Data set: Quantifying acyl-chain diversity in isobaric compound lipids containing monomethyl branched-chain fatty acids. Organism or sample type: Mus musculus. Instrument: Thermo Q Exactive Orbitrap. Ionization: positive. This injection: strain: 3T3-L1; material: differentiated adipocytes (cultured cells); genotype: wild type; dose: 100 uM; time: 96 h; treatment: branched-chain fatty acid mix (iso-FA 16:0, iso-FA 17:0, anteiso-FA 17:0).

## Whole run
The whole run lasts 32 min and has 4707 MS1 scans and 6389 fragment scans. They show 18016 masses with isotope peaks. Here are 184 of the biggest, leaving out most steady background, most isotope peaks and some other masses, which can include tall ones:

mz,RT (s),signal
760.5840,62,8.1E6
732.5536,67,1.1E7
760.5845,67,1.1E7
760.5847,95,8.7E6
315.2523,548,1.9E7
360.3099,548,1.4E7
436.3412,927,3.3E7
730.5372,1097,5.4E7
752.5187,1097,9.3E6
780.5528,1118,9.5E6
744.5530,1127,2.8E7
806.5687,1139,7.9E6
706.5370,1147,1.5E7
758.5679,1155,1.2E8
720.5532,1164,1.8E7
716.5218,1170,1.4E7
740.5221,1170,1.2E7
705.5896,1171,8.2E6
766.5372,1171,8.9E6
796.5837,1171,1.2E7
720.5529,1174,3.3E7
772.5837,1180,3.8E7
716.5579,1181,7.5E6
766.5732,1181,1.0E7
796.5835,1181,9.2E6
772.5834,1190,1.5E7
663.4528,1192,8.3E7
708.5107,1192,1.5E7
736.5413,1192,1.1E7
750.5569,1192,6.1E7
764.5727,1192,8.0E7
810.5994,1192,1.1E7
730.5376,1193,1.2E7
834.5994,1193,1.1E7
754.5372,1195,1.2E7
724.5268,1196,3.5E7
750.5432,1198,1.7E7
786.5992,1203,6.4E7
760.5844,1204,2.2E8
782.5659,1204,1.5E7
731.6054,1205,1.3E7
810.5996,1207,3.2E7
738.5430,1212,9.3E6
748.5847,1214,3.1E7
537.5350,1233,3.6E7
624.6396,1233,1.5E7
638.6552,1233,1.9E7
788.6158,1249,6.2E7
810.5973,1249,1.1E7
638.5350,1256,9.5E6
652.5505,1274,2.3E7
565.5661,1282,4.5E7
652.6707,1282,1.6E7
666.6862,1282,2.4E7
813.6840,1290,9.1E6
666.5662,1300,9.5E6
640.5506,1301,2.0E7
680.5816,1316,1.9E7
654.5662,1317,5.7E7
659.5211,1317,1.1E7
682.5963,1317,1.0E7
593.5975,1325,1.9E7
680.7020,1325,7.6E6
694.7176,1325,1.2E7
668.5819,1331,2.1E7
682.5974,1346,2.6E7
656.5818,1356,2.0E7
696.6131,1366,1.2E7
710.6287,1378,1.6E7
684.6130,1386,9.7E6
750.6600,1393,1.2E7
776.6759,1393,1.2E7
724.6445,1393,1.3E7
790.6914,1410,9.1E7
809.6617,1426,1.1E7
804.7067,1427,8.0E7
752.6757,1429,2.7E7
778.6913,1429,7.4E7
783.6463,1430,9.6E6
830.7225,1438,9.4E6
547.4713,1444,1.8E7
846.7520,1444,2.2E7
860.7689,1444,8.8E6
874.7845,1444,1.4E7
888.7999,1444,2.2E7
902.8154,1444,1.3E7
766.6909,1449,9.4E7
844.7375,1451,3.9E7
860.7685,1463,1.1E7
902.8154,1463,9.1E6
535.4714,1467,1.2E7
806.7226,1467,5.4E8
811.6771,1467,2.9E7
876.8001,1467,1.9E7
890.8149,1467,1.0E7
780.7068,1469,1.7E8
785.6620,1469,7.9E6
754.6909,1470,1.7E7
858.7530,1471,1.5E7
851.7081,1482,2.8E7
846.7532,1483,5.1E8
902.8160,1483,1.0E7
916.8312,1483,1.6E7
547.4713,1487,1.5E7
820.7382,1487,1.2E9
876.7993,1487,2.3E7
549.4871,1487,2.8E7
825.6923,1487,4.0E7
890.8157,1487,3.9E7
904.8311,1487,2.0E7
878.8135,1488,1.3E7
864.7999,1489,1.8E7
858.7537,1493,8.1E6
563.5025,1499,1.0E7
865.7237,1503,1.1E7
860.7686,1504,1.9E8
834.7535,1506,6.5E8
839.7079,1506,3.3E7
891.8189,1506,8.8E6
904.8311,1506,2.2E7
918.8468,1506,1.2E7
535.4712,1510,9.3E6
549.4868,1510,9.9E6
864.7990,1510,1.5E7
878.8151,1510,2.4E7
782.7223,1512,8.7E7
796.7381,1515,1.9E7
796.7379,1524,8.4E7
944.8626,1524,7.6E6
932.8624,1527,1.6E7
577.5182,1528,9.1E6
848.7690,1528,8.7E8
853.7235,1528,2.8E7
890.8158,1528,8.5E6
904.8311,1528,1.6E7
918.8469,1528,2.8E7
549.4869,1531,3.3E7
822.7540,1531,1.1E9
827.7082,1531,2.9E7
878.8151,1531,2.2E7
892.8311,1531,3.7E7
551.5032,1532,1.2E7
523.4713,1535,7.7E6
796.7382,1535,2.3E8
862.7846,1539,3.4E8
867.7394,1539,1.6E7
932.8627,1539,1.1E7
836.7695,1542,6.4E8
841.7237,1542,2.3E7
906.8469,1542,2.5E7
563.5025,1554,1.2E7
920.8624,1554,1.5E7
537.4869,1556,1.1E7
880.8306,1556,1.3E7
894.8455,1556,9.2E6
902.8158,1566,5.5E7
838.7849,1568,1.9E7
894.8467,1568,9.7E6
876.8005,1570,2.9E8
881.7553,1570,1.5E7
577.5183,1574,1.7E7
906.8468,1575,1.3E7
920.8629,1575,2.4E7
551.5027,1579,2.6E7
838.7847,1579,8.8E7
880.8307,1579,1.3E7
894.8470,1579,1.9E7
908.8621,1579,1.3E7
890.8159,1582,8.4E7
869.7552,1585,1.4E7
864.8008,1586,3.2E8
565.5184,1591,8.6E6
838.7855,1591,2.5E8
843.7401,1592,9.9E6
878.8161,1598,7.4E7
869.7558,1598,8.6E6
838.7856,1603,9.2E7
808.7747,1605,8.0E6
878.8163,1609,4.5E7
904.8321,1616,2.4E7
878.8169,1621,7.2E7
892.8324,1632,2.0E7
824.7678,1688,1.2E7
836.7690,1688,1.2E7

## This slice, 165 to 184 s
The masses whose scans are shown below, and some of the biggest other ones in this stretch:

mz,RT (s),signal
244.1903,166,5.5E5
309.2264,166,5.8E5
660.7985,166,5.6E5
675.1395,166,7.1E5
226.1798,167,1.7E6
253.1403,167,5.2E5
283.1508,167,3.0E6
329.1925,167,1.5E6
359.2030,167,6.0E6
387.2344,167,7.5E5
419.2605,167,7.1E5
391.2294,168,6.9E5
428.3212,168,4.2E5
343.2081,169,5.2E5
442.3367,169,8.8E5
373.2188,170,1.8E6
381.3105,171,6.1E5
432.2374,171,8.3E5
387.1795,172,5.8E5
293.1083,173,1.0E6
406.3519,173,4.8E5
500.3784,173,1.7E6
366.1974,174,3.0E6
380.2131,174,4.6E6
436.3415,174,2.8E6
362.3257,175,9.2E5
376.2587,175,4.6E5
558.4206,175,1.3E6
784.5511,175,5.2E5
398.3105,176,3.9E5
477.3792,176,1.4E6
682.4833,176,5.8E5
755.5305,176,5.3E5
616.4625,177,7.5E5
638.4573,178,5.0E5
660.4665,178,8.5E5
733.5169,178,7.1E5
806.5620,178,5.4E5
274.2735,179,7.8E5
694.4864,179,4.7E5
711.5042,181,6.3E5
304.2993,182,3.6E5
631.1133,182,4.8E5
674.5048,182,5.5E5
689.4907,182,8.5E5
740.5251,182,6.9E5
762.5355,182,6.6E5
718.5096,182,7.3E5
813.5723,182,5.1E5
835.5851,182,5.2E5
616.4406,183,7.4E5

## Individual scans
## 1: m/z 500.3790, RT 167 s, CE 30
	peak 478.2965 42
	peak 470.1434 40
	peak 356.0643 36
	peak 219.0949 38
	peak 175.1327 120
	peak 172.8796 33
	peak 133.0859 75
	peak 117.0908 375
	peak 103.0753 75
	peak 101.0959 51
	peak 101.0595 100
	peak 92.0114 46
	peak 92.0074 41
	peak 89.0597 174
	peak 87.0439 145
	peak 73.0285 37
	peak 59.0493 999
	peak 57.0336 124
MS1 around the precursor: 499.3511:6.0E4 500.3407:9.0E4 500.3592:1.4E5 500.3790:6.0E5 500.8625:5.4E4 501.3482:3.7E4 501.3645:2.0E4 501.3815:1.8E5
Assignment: [M+NH4]+ of C24H50O9, probably PPG (8), CC(O)COC(C)COC(C)COC(C)COC(C)COC(C)COC(C)COC(C)CO. (p = 0.77). Likely class: Organooxygen compounds.
Assigned peaks:
57.0336 = C3H5O+
59.0493 = C3H7O+
87.0439 = C4H7O2+
89.0597 = C4H9O2+ (piece *COC(C)CO)
101.0595 = C5H9O2+
101.0959 = C6H13O+
103.0753 = C5H11O2+ (piece *C(C)OCC(C)O)
117.0908 = C6H13O2+
133.0859 = C6H13O3+
175.1327 = C9H19O3+
Structure candidates for C24H50O9 [M+NH4]+, most likely first:
PPG (8), CC(O)COC(C)COC(C)COC(C)COC(C)COC(C)COC(C)COC(C)CO: 0.77
none of these: 0.23

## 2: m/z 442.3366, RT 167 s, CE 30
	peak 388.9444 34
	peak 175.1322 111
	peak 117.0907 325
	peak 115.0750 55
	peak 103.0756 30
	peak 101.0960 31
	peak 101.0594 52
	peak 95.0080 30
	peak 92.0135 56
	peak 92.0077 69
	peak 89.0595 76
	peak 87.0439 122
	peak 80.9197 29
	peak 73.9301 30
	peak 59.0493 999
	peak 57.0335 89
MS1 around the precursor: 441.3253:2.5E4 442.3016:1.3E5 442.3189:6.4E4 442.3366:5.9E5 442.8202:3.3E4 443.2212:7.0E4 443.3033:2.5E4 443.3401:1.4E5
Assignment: [M+NH4]+ of C21H44O8, probably PPG (7), CC(O)COC(C)COC(C)COC(C)COC(C)COC(C)COC(C)CO. (p = 0.83). Likely class: Organooxygen compounds.
Assigned peaks:
57.0335 = C3H5O+
59.0493 = C3H7O+
87.0439 = C4H7O2+
89.0595 = C4H9O2+ (piece *COC(C)CO)
101.0594 = C5H9O2+
115.0750 = C6H11O2+
117.0907 = C6H13O2+
175.1322 = C9H19O3+
Structure candidates for C21H44O8 [M+NH4]+, most likely first:
PPG (7), CC(O)COC(C)COC(C)COC(C)COC(C)COC(C)COC(C)CO: 0.83
CC(O)COCC(C)OCC(C)OCC(C)OCC(C)OCC(C)OCC(C)O: 0.03
none of these: 0.14

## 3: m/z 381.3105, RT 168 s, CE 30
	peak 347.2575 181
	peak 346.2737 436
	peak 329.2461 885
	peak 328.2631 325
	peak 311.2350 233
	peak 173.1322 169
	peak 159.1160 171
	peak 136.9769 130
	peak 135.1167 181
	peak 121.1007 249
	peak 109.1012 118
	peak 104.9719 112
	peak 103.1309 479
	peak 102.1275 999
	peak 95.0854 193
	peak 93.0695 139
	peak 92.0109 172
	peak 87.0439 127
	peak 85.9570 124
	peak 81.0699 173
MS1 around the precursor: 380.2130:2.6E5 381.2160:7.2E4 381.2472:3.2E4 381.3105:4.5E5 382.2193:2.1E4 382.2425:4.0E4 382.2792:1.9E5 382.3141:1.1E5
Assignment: Tentative composition C22H41N2O3+. This spectrum alone may not be enough to confirm it. (p = 0.53).
Assigned peaks:
81.0699 = C6H9+
87.0439 = C4H7O2+
93.0695 = C7H9+
95.0854 = C7H11+
102.1275 = C6H16N+
109.1012 = C8H13+
121.1007 = C9H13+
135.1167 = C10H15+
159.1160 = C12H15+
173.1322 = C13H17+
328.2631 = C22H34NO+ (2 H2O + NH3 lost)
346.2737 = C22H36NO2+ (H2O + NH3 lost)

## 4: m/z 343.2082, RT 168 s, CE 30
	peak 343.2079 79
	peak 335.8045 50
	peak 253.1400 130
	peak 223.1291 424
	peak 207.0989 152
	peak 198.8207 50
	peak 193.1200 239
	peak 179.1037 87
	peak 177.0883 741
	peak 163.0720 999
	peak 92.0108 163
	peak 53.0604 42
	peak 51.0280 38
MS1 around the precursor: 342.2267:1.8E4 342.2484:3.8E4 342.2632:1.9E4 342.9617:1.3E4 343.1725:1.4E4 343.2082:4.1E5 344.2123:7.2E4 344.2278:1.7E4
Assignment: Tentative composition C14H27N6O4+. (p = 0.50).
Assigned peaks:
163.0720 = C6H7N6+
177.0883 = C7H9N6+
179.1037 = C7H11N6+
193.1200 = C8H13N6+
207.0989 = C10H13N3O2+•
223.1291 = C9H15N6O+
253.1400 = C10H17N6O2+ (C4H10O2 lost)
343.2079 = C14H27N6O4+ precursor

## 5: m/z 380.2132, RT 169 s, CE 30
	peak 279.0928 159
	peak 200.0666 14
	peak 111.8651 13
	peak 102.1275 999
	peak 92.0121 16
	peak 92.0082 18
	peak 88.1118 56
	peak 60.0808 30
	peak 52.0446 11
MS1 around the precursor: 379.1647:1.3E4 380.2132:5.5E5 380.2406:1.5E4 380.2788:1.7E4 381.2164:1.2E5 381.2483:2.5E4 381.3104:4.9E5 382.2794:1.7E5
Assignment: By mass alone: 102.1275 C6H16N+, 88.1118 C5H14N+. No formula scored well. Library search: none.

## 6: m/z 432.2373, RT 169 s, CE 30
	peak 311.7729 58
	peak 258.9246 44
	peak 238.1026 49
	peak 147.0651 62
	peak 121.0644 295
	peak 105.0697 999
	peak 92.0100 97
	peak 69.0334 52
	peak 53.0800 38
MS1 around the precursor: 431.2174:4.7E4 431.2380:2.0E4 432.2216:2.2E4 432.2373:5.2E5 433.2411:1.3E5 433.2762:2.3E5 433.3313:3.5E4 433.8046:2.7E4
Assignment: Tentative composition C24H34NO6+. (p = 0.85).
Assigned peaks:
69.0334 = C4H5O+
105.0697 = C8H9+
121.0644 = C8H9O+
147.0651 = C6H11O4+

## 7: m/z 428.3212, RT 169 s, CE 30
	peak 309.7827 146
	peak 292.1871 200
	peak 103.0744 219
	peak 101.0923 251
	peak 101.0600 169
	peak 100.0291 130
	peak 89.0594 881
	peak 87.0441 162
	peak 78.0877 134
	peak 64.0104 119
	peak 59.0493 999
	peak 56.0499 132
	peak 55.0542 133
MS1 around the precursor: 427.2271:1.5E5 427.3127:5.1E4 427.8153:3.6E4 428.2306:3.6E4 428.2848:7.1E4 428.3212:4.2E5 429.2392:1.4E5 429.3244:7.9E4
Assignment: By mass alone: 89.0594 C4H9O2+, 87.0441 C4H7O2+, 59.0493 C3H7O+, 55.0542 C4H7+. No formula scored well. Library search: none.

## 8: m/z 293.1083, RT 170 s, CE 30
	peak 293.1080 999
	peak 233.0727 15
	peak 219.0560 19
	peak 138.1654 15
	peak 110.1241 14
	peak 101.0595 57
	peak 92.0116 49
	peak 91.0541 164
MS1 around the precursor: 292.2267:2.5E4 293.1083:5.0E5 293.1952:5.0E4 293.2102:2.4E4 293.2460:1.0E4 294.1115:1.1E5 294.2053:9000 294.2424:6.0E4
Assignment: By mass alone: 91.0541 C7H7+. Ranked ion formulas (unconfirmed): C9H17N4O7+, score 0.08. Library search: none.

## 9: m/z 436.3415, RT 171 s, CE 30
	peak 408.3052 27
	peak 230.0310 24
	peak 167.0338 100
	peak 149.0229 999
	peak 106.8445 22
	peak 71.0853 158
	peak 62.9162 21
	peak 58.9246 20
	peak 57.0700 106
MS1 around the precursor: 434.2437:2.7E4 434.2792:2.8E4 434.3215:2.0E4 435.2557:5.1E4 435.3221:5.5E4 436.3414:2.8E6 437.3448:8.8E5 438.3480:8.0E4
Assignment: Likely formula C26H42O4 ([M+NH4]+, ion C26H46NO4+). (p = 0.92). Likely class: Benzene and substituted derivatives.
Assigned peaks:
57.0700 = C4H9+
71.0853 = C5H11+
149.0229 = C8H5O3+
167.0338 = C8H7O4+
Structure candidates for C26H42O4 [M+NH4]+, most likely first:
Dinonyl phthalate, CCCCCCCCCOC(=O)c1ccccc1C(=O)OCCCCCCCCC: 0.11
Octyl decyl phthalate, CCCCCCCCCCOC(=O)c1ccccc1C(=O)OCCCCCCCC: 0.05
1-O-heptyl 2-O-undecyl benzene-1,2-dicarboxylate, CCCCCCCCCCCOC(=O)c1ccccc1C(=O)OCCCCCCC: 0.04
bis(2-ethylheptyl) benzene-1,2-dicarboxylate, CCCCCC(CC)COC(=O)c1ccccc1C(=O)OCC(CC)CCCCC: 0.03
none of these: 0.77

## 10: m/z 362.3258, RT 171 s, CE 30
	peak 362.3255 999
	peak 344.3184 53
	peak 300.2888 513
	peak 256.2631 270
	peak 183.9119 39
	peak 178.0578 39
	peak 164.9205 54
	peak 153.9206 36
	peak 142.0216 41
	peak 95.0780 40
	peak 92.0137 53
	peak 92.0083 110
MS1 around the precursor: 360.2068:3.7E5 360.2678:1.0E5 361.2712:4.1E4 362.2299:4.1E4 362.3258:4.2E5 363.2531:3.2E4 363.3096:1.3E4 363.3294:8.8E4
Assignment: Tentatively CCCCCCCCCCCCN(CCOCCO)CCOCCO or a related isomer (C20H43NO4, [M+H]+). (p = 0.51). Likely class: Organonitrogen compounds. This scan alone may not settle the call.
Assigned peaks:
256.2631 = C16H34NO+
300.2888 = C18H38NO2+ (C2H6O2 lost)
362.3255 = C20H44NO4+ precursor

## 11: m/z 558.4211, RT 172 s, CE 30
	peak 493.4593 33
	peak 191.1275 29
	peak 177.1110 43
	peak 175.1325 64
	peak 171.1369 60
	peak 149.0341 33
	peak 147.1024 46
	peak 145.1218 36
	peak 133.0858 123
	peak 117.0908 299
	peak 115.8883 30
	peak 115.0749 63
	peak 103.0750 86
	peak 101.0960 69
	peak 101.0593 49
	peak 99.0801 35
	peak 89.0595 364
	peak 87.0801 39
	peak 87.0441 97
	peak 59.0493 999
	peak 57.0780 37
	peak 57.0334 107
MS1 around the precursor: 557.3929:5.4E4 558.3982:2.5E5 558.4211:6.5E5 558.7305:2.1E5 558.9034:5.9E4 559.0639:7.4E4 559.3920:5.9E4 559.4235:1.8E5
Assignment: [M+NH4]+ of C27H56O10, probably PPG (9), CC(O)COC(C)COC(C)COC(C)COC(C)COC(C)COC(C)COC(C)COC(C)CO. (p = 0.79). Likely class: Organooxygen compounds.
Assigned peaks:
57.0334 = C3H5O+
59.0493 = C3H7O+
87.0441 = C4H7O2+
89.0595 = C4H9O2+ (piece *COC(C)CO)
101.0593 = C5H9O2+
101.0960 = C6H13O+
103.0750 = C5H11O2+ (piece *C(C)OCC(C)O)
115.0749 = C6H11O2+
117.0908 = C6H13O2+
133.0858 = C6H13O3+
171.1369 = C10H19O2+
175.1325 = C9H19O3+
177.1110 = C8H17O4+
Structure candidates for C27H56O10 [M+NH4]+, most likely first:
PPG (9), CC(O)COC(C)COC(C)COC(C)COC(C)COC(C)COC(C)COC(C)COC(C)CO: 0.79
none of these: 0.21

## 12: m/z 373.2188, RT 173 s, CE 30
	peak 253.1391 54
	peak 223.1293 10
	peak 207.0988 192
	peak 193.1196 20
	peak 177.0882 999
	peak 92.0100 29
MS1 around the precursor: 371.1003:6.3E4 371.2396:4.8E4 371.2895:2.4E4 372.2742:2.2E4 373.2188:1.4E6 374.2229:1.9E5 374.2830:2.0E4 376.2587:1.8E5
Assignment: Tentative composition C15H29N6O5+. (p = 0.59).
Assigned peaks:
177.0882 = C7H9N6+
207.0988 = C10H13N3O2+•
Structure candidates for C15H30N6O6 [M+H-H2O]+, most likely first:
Hexa(methoxymethyl)melamine, COCN(COC)c1nc(N(COC)COC)nc(N(COC)COC)n1: 0.26
none of these: 0.74

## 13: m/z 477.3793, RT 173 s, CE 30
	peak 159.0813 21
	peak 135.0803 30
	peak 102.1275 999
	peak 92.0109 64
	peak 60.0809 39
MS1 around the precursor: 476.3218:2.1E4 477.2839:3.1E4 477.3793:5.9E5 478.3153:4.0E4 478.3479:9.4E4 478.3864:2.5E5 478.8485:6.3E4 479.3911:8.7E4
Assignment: By mass alone: 102.1275 C6H16N+. Ranked ion formulas (unconfirmed): C27H49N4O3+, score 0.19. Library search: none.

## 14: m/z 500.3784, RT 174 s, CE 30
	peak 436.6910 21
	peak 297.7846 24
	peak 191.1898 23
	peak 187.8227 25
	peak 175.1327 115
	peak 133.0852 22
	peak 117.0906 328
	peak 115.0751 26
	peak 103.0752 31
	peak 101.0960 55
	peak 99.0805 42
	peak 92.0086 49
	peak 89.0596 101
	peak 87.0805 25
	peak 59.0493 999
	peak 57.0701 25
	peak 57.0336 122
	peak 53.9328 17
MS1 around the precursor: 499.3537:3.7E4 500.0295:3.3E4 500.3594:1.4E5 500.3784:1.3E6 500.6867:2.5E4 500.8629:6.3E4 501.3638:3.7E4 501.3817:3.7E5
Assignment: [M+NH4]+ of C24H50O9, probably PPG (8), CC(O)COC(C)COC(C)COC(C)COC(C)COC(C)COC(C)COC(C)CO. (p = 0.71). Likely class: Organooxygen compounds.
Assigned peaks:
57.0336 = C3H5O+
59.0493 = C3H7O+
89.0596 = C4H9O2+ (piece *COC(C)CO)
99.0805 = C6H11O+
101.0960 = C6H13O+
117.0906 = C6H13O2+
175.1327 = C9H19O3+
Structure candidates for C24H50O9 [M+NH4]+, most likely first:
PPG (8), CC(O)COC(C)COC(C)COC(C)COC(C)COC(C)COC(C)COC(C)CO: 0.71
CC(O)COC(C)COC(C)COC(C)COCC(C)OCC(C)OCC(C)OCC(C)O: 0.06
none of these: 0.23

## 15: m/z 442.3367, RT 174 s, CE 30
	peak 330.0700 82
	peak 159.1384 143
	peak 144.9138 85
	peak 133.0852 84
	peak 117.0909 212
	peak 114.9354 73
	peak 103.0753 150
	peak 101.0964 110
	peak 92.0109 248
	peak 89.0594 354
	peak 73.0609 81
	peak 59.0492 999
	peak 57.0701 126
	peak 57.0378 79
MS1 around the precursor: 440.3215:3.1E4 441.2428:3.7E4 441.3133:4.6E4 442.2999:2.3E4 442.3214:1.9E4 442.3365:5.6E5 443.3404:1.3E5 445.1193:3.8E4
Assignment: Tentatively PPG (7), CC(O)COC(C)COC(C)COC(C)COC(C)COC(C)COC(C)CO (C21H44O8, [M+NH4]+). Another ion of the same compound would help confirm this. (p = 0.58).
Assigned peaks:
57.0701 = C4H9+
59.0492 = C3H7O+
89.0594 = C4H9O2+
101.0964 = C6H13O+
103.0753 = C5H11O2+
117.0909 = C6H13O2+
133.0852 = C6H13O3+
159.1384 = C9H19O2+

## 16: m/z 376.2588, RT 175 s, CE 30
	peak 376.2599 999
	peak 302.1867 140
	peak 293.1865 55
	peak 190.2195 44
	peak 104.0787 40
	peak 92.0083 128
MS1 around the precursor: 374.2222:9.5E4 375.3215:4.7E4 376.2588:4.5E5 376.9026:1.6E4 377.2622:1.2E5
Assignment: The ion is C21H34N3O3+. This scan alone may not settle the call.

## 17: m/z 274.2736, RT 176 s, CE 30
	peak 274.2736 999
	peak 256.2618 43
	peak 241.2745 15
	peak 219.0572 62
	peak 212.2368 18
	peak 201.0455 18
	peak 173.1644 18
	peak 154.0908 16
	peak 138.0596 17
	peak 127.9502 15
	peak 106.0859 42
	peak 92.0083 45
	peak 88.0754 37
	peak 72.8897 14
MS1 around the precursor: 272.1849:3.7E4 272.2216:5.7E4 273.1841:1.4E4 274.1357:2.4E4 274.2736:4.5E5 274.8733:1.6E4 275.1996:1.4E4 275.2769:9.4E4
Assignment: The ion is C16H36NO2+. This scan alone may not settle the call.

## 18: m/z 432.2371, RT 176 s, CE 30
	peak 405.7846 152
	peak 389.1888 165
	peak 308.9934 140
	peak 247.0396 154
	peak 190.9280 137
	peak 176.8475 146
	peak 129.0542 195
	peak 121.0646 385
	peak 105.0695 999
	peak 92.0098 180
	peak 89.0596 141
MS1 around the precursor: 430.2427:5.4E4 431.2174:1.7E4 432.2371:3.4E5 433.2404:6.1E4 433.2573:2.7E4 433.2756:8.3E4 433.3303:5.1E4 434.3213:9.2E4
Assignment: Tentative composition C24H34NO6+. (p = 0.79).
Assigned peaks:
105.0695 = C8H9+
121.0646 = C8H9O+
129.0542 = C6H9O3+
Structure candidates for C24H30O6 [M+NH4]+, most likely first:
Cc1ccc(C2OC3COC(c4ccc(C(C)C)cc4)OC3C(C(O)CO)O2)cc1 (in silico): 0.11
none of these: 0.89

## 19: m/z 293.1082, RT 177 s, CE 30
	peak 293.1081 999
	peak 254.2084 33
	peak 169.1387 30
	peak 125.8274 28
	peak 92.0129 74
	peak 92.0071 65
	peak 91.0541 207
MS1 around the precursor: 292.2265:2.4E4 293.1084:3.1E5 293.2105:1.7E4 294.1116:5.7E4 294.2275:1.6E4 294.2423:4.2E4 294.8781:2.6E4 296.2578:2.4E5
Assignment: The ion is C19H18OP+. This scan alone may not settle the call.

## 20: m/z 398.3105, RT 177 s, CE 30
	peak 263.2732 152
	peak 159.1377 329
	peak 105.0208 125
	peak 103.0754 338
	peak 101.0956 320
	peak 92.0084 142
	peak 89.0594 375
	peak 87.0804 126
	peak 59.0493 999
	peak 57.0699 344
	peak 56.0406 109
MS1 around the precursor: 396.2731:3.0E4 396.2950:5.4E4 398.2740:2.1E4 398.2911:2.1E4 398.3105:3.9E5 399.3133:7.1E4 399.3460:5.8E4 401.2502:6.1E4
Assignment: Likely formula C19H40O7 ([M+NH4]+, ion C19H44NO7+). (p = 0.82).
Assigned peaks:
57.0699 = C4H9+
59.0493 = C3H7O+
87.0804 = C5H11O+
89.0594 = C4H9O2+
101.0956 = C6H13O+
103.0754 = C5H11O2+
159.1377 = C9H19O2+

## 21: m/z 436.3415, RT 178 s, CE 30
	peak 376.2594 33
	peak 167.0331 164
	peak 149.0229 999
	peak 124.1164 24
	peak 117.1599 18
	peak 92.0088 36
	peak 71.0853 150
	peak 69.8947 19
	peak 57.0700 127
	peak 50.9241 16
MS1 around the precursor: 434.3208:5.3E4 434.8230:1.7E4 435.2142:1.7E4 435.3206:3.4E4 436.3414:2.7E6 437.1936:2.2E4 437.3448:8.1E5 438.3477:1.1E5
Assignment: Likely formula C26H42O4 ([M+NH4]+, ion C26H46NO4+). (p = 0.92). Likely class: Benzene and substituted derivatives.
Assigned peaks:
57.0700 = C4H9+
71.0853 = C5H11+
149.0229 = C8H5O3+
167.0331 = C8H7O4+
Structure candidates for C26H42O4 [M+NH4]+, most likely first:
Dinonyl phthalate, CCCCCCCCCOC(=O)c1ccccc1C(=O)OCCCCCCCCC: 0.11
Octyl decyl phthalate, CCCCCCCCCCOC(=O)c1ccccc1C(=O)OCCCCCCCC: 0.05
1-O-heptyl 2-O-undecyl benzene-1,2-dicarboxylate, CCCCCCCCCCCOC(=O)c1ccccc1C(=O)OCCCCCCC: 0.04
bis(2-ethylheptyl) benzene-1,2-dicarboxylate, CCCCCC(CC)COC(=O)c1ccccc1C(=O)OCC(CC)CCCCC: 0.03
none of these: 0.77

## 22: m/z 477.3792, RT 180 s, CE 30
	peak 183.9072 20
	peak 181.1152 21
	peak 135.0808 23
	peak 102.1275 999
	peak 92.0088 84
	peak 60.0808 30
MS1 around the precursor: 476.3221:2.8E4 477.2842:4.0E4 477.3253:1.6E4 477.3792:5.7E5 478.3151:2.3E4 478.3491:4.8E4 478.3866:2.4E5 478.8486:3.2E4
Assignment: By mass alone: 102.1275 C6H16N+. Ranked ion formulas (unconfirmed): C27H49N4O3+, score 0.11. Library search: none.

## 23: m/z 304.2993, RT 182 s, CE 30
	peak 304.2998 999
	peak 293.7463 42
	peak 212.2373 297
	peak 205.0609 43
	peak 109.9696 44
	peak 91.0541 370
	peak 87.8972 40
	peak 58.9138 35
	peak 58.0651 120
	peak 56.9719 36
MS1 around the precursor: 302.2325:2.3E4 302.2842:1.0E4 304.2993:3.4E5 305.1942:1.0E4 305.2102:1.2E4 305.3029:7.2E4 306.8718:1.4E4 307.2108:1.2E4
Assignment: [M]+ of C21H38N: Benzododecinium, CCCCCCCCCCCC[N+](C)(C)Cc1ccccc1, or an isomer much like it. (p = 0.94).
Assigned peaks:
58.0651 = C3H8N+
91.0541 = C7H7+
212.2373 = C14H30N+ (C7H8 lost)
304.2998 = C21H38N+ precursor

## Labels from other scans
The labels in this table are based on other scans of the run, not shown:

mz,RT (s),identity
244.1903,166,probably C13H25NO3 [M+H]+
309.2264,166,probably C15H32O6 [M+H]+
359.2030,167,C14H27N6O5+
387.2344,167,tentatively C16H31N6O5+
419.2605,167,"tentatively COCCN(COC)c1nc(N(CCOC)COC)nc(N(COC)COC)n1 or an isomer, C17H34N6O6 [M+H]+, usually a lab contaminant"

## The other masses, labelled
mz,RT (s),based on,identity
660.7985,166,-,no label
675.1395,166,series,"likely a PEG-type polymer or detergent, one of a series 44.026 Da apart in neutral mass"
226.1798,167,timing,probably [M+H-H2O]+ of the molecule that gives 244.1903 (C13H25NO3)
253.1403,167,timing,probably an in-source fragment of the molecule that gives 343.2081 (tentatively C14H27N6O4+)
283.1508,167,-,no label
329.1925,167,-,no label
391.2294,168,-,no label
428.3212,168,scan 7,no label
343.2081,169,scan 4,tentatively C14H27N6O4+
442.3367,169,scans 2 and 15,"likely PPG (7), C21H44O8 [M+NH4]+, usually a lab contaminant"
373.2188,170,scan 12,tentatively C15H29N6O5+
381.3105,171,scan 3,tentatively C22H41N2O3+
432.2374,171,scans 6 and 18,tentatively C24H34NO6+
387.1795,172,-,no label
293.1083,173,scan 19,probably C19H18OP+
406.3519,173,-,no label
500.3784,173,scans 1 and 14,"likely PPG (8), C24H50O9 [M+NH4]+, usually a lab contaminant"
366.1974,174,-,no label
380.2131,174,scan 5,no label
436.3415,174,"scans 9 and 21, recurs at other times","probably C26H42O4 [M+NH4]+ (perhaps background, or a peak's tail)"
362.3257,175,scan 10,"tentatively CCCCCCCCCCCCN(CCOCCO)CCOCCO or an isomer, C20H43NO4 [M+H]+, usually a lab contaminant"
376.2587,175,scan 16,probably C21H34N3O3+
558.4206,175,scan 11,"likely PPG (9), C27H56O10 [M+NH4]+, usually a lab contaminant"
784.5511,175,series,"likely a PEG-type polymer or detergent, one of a series 44.026 Da apart in neutral mass"
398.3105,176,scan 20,probably C19H40O7 [M+NH4]+
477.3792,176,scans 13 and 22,no label
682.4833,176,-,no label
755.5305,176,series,"likely a PEG-type polymer or detergent, one of a series 44.026 Da apart in neutral mass"
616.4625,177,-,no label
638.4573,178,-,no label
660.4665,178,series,"likely a PEG-type polymer or detergent, one of a series 44.026 Da apart in neutral mass"
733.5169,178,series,"likely a PEG-type polymer or detergent, one of a series 44.026 Da apart in neutral mass"
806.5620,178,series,"likely a PEG-type polymer or detergent, one of a series 44.026 Da apart in neutral mass"
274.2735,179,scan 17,probably C16H36NO2+
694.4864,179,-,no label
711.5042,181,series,"likely a PEG-type polymer or detergent, one of a series 44.026 Da apart in neutral mass"
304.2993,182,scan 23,"Benzododecinium or an isomer, C21H38N [M]+, usually a lab contaminant"
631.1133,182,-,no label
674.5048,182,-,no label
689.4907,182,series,"likely a PEG-type polymer or detergent, one of a series 44.026 Da apart in neutral mass"
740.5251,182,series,"likely a PEG-type polymer or detergent, one of a series 44.026 Da apart in neutral mass"
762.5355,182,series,"likely a PEG-type polymer or detergent, one of a series 44.026 Da apart in neutral mass"
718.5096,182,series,"likely a PEG-type polymer or detergent, one of a series 44.026 Da apart in neutral mass"
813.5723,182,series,"likely a PEG-type polymer or detergent, one of a series 44.026 Da apart in neutral mass"
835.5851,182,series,"likely a PEG-type polymer or detergent, one of a series 44.026 Da apart in neutral mass"
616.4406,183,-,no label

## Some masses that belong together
- At 166 s, 2 masses probably come from one molecule, C13H25NO3: 244.1903 [M+H]+ and 226.1798 [M+H-H2O]+.